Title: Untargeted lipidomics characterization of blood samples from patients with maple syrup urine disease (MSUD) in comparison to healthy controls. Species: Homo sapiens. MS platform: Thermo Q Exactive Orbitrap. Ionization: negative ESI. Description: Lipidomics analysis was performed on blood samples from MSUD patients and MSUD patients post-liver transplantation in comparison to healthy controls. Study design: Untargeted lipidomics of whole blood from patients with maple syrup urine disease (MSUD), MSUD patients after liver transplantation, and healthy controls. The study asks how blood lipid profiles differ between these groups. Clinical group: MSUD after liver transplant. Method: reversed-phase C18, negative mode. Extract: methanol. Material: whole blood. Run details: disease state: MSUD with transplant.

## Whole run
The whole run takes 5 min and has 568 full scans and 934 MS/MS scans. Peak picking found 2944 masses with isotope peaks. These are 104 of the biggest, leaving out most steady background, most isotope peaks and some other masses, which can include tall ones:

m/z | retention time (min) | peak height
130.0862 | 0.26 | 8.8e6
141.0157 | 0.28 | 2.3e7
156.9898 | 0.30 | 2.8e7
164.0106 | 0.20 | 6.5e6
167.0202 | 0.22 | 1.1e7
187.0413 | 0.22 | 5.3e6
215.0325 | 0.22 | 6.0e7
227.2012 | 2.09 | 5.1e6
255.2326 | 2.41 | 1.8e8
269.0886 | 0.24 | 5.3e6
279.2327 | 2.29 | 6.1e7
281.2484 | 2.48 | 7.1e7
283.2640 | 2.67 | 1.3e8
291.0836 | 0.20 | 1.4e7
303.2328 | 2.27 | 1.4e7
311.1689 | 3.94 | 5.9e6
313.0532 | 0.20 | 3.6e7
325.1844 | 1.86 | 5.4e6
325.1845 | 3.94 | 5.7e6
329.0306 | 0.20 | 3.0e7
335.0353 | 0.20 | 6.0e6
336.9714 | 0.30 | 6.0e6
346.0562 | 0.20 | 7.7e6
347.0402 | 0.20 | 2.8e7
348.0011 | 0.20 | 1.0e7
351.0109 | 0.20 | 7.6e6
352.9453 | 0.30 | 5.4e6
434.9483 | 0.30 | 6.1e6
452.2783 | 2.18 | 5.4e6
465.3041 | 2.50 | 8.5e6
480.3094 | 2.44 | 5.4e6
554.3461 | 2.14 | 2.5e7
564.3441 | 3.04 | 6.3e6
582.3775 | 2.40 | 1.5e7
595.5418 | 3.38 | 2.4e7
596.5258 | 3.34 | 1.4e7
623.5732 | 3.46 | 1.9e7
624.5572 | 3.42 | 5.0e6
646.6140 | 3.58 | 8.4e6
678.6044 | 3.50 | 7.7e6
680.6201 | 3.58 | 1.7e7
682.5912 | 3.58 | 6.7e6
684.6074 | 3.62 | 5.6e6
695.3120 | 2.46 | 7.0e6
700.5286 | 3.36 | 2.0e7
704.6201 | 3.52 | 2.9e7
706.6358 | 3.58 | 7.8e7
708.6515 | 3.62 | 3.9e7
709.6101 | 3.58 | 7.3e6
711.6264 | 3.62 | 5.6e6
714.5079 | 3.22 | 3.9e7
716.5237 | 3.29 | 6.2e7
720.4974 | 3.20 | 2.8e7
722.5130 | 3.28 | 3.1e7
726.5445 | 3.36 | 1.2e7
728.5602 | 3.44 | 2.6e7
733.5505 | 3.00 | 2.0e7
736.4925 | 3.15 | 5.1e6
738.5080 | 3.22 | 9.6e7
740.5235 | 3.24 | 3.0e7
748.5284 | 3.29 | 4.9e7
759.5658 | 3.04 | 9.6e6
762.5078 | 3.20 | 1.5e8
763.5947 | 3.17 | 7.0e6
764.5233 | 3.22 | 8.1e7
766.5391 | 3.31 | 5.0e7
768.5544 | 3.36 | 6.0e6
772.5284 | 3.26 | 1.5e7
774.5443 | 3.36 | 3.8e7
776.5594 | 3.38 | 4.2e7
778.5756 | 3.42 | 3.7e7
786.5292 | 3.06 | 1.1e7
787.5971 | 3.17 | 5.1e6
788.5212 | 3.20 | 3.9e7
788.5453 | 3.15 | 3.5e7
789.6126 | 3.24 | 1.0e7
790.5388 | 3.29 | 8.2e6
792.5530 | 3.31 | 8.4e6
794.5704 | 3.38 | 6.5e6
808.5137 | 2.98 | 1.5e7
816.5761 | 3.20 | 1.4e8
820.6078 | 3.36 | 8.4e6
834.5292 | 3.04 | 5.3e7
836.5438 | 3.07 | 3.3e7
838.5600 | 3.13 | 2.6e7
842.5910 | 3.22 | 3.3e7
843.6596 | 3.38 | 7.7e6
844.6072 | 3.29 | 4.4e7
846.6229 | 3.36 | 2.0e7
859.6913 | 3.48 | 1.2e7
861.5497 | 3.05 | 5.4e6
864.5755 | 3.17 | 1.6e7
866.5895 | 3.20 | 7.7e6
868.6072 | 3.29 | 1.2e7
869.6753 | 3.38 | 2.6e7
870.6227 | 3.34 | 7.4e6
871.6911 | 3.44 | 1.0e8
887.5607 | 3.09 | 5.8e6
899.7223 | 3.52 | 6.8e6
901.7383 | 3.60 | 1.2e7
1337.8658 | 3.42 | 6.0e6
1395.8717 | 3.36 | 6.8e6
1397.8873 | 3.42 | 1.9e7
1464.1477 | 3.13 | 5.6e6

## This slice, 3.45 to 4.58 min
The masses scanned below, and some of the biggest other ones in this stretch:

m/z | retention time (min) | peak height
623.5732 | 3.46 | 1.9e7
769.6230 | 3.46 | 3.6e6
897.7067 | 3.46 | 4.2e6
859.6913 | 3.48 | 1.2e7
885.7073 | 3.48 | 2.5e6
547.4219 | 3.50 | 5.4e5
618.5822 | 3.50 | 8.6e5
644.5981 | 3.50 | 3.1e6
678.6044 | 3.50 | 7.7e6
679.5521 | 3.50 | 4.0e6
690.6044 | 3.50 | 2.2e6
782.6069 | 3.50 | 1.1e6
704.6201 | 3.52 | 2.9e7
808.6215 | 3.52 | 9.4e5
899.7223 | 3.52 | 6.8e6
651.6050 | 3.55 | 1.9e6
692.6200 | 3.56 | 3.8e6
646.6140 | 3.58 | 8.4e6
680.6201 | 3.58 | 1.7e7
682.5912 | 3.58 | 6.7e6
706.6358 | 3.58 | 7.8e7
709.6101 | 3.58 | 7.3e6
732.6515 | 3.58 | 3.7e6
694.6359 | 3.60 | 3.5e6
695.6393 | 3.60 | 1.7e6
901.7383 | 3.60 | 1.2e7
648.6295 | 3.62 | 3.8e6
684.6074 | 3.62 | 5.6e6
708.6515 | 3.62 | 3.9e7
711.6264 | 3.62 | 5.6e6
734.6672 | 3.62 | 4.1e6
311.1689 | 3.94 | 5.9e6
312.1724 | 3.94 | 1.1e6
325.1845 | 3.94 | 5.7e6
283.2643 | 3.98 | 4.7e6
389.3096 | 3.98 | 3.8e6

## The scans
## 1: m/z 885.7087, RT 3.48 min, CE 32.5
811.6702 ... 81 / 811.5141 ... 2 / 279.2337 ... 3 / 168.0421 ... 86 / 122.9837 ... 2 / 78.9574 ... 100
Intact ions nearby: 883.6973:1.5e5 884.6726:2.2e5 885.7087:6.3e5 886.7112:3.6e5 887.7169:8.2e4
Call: The ion is C50H98N2O8P-.

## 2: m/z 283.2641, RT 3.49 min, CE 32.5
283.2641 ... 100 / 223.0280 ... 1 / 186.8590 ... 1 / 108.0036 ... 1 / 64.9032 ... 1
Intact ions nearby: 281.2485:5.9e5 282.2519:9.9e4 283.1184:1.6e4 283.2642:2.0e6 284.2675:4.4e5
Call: Ion formula probably C18H35O2-. Possibly formed in the source.

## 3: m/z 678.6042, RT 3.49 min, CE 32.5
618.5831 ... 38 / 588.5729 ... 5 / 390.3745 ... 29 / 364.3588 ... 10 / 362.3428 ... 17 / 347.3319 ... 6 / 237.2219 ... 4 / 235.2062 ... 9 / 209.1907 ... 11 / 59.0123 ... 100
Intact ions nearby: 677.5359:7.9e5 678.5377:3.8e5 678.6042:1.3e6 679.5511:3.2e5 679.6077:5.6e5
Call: The ion is C42H80NO5-.

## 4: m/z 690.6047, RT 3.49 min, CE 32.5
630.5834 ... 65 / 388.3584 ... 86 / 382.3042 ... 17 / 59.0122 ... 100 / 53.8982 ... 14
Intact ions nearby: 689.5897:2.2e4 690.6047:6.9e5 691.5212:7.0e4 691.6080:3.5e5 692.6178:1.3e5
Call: The ion is C43H80NO5-. This ion alone may not settle the call.

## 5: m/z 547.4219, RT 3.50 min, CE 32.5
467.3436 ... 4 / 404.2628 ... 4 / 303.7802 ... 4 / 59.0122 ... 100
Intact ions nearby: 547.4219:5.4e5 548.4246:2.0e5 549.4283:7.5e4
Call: Ion formula probably C30H59O8-. Much of the strong signal is not assigned to this ion.

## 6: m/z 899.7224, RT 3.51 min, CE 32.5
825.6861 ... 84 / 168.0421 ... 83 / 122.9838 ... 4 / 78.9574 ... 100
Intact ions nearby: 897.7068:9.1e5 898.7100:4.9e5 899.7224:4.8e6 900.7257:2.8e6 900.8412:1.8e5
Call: The ion is C51H100N2O8P-.

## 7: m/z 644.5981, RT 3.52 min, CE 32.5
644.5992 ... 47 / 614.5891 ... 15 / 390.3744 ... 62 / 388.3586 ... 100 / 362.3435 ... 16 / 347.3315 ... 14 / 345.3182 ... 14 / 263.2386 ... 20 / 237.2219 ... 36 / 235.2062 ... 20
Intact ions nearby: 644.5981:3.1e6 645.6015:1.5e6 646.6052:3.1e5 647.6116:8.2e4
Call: Elutes with scan 4, and the two masses fit one molecule, C42H79NO3, as [M+HCOO]- there and [M-H]- here. Tentatively the lipid Cer 42:3;O2 (C42H79NO3, [M-H]-). Confidence 0.57.
Peak assignments:
m/z 235.2062 C16H27O-
m/z 237.2219 C16H29O-
m/z 347.3315 C24H43O-
m/z 388.3586 C26H46NO-
m/z 644.5992 precursor

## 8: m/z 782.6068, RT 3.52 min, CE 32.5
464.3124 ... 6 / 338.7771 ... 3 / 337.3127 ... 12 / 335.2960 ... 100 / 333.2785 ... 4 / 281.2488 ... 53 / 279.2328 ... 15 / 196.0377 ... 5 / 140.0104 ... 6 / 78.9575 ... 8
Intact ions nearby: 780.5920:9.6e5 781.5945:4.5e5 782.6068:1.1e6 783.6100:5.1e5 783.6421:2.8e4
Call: The ion is C45H85NO7P-.

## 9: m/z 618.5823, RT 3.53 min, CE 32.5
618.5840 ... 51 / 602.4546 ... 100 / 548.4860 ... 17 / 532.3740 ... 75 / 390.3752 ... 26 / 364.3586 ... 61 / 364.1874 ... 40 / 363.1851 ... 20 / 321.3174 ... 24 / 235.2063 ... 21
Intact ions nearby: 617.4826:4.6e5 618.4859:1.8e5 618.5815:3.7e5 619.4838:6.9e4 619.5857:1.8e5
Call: Comes out with scan 3, which has this ion among its fragments, so it may be a piece formed before the scan. Without that clue: Ion formula probably C40H76NO3-. This ion alone may not settle the call. Much of the strong signal is not assigned to this ion.

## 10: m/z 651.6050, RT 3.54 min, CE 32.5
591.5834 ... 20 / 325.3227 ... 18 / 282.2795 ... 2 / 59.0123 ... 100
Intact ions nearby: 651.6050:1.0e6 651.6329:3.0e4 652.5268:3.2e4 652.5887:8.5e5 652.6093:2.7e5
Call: The ion is C40H79N2O4-. Much of the strong signal is not assigned to this ion.

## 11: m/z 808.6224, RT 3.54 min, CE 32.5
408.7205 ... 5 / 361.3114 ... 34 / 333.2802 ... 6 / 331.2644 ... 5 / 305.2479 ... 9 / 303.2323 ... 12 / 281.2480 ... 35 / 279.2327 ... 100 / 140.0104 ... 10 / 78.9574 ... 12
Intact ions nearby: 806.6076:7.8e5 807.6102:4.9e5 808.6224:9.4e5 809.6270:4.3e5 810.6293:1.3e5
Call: Tentatively the lipid PE O-42:4 (C47H88NO7P, [M-H]-). Confidence 0.63.
Peak assignments:
m/z 279.2327 C18H31O2-
m/z 281.2480 C18H33O2-
m/z 303.2323 C20H31O2-
m/z 305.2479 C20H33O2-

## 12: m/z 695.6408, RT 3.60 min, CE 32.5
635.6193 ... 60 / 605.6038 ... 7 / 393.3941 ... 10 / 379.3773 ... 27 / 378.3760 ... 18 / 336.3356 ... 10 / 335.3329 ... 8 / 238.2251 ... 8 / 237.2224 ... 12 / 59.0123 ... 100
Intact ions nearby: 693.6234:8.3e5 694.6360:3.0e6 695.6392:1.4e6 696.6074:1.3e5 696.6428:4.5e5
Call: Ion formula probably C43H84NO5-. The selected precursor is its M+1 isotope peak.

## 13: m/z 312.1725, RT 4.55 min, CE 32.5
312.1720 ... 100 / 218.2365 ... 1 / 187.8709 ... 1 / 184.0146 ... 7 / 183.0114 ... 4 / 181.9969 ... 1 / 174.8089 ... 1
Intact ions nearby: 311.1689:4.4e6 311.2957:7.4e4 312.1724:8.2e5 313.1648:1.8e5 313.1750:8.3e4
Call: The ion is C17H27O3S-. The selected precursor is its M+1 isotope peak.

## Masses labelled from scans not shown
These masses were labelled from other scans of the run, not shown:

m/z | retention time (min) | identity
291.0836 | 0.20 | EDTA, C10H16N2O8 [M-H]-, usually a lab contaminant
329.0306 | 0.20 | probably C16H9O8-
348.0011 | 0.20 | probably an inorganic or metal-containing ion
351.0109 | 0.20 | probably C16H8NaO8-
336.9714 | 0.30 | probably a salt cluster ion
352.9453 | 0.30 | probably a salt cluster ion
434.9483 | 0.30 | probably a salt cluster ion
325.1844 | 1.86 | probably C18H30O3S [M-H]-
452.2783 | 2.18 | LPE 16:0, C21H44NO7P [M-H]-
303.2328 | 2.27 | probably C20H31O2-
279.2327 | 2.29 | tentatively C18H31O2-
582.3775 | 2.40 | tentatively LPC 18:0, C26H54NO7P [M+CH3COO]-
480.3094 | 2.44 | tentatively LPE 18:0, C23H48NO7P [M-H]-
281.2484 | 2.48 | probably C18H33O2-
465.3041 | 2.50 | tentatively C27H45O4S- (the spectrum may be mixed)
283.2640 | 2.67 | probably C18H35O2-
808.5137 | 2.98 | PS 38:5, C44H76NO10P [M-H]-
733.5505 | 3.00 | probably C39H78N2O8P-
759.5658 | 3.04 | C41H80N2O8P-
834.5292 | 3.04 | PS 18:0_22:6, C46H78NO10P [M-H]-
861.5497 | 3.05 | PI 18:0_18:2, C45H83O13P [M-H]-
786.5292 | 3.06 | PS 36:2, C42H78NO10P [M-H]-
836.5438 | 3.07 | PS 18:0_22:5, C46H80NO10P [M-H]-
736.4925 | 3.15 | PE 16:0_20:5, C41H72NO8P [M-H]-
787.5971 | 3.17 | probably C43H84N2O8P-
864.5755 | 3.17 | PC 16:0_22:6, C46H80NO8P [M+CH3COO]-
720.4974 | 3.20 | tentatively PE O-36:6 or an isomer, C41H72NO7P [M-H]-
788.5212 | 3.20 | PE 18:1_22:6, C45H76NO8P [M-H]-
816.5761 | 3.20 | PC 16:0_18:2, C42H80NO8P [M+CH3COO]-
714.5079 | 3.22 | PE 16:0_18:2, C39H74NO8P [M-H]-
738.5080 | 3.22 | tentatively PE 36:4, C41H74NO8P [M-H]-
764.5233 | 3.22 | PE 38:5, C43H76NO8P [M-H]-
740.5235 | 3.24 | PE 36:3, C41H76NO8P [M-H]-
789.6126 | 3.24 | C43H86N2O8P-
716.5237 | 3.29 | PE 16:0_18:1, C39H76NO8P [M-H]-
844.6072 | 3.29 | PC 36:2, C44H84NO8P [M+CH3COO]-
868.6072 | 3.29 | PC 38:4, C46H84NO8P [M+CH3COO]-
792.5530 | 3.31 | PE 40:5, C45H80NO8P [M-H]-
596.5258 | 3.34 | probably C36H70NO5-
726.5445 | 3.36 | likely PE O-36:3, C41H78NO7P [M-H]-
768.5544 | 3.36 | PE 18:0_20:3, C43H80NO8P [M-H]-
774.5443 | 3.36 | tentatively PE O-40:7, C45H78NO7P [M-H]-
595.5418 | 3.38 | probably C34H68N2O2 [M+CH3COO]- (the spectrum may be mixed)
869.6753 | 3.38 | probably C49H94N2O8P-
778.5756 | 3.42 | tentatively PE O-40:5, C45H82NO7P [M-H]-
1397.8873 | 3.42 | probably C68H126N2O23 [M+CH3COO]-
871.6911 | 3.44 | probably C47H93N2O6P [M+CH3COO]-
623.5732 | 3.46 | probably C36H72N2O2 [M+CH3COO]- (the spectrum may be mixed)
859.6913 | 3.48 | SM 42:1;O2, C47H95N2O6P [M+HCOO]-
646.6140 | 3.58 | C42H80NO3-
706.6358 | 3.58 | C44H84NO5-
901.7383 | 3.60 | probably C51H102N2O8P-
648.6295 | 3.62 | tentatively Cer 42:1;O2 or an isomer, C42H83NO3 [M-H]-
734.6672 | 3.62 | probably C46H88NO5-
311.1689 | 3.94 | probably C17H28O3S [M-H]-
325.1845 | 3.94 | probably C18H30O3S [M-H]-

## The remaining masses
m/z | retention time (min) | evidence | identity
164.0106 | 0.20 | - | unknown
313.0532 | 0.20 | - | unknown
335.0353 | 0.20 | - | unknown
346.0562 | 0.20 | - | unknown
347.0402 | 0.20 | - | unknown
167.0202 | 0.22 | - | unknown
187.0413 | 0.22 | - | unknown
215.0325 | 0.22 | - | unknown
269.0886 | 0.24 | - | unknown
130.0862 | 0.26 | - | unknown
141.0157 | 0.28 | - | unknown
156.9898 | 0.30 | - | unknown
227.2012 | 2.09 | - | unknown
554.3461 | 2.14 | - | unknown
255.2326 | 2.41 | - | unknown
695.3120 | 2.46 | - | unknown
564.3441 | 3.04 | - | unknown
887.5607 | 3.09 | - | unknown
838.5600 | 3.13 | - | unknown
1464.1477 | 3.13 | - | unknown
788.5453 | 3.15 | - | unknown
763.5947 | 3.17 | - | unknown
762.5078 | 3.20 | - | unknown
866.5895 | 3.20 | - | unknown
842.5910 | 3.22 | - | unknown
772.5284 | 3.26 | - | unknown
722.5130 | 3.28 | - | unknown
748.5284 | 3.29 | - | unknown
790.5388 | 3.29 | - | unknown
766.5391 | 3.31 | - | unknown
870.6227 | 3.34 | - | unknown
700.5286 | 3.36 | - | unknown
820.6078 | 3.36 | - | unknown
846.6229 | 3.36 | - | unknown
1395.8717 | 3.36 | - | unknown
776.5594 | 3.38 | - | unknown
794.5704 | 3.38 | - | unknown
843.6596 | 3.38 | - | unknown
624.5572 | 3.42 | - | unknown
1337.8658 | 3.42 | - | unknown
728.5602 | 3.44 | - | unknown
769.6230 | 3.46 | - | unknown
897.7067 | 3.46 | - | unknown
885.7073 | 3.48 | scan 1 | probably C50H98N2O8P-
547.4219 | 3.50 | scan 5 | tentatively C30H59O8- (the spectrum may be mixed)
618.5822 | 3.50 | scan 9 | tentatively C40H76NO3- (the spectrum may be mixed)
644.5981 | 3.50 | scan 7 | tentatively Cer 42:3;O2, C42H79NO3 [M-H]-
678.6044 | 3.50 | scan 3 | probably C42H80NO5-
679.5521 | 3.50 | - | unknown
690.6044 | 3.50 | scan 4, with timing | probably [M+HCOO]- of the molecule that gives 644.5981 (tentatively Cer 42:3;O2)
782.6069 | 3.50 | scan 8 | probably C45H85NO7P-
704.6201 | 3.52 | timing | probably [M+CH3COO]- of the molecule that gives 644.5981 (tentatively Cer 42:3;O2)
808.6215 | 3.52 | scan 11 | tentatively PE O-42:4, C47H88NO7P [M-H]-
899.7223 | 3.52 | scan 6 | probably C51H100N2O8P-
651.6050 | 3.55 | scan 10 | probably C40H79N2O4- (the spectrum may be mixed)
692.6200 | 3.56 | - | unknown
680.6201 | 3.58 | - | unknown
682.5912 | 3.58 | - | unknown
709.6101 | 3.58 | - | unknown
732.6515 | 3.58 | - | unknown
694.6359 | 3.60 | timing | probably [M+HCOO]- of the molecule that gives 648.6295 (tentatively Cer 42:1;O2 or an isomer)
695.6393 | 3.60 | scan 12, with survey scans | probably an isotope peak of 694.6359
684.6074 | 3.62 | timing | probably [M+Cl]- of the molecule that gives 648.6295 (tentatively Cer 42:1;O2 or an isomer)
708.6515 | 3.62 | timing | probably [M+CH3COO]- of the molecule that gives 648.6295 (tentatively Cer 42:1;O2 or an isomer)
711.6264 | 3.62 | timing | probably [M+NO3]- of the molecule that gives 648.6295 (tentatively Cer 42:1;O2 or an isomer)
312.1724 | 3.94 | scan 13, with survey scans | probably an isotope peak of 311.1689
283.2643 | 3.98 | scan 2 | tentatively C18H35O2-
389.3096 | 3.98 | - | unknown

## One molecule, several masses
- At 3.50 min, 3 masses probably come from one molecule, tentatively Cer 42:3;O2 (C42H79NO3): 644.5981 [M-H]-, 690.6044 [M+HCOO]- and 704.6201 [M+CH3COO]-.
- At 3.62 min, 5 masses probably come from one molecule, tentatively Cer 42:1;O2 or an isomer (C42H83NO3): 648.6295 [M-H]-, 694.6359 [M+HCOO]-, 708.6515 [M+CH3COO]-, 684.6074 [M+Cl]- and 711.6264 [M+NO3]-.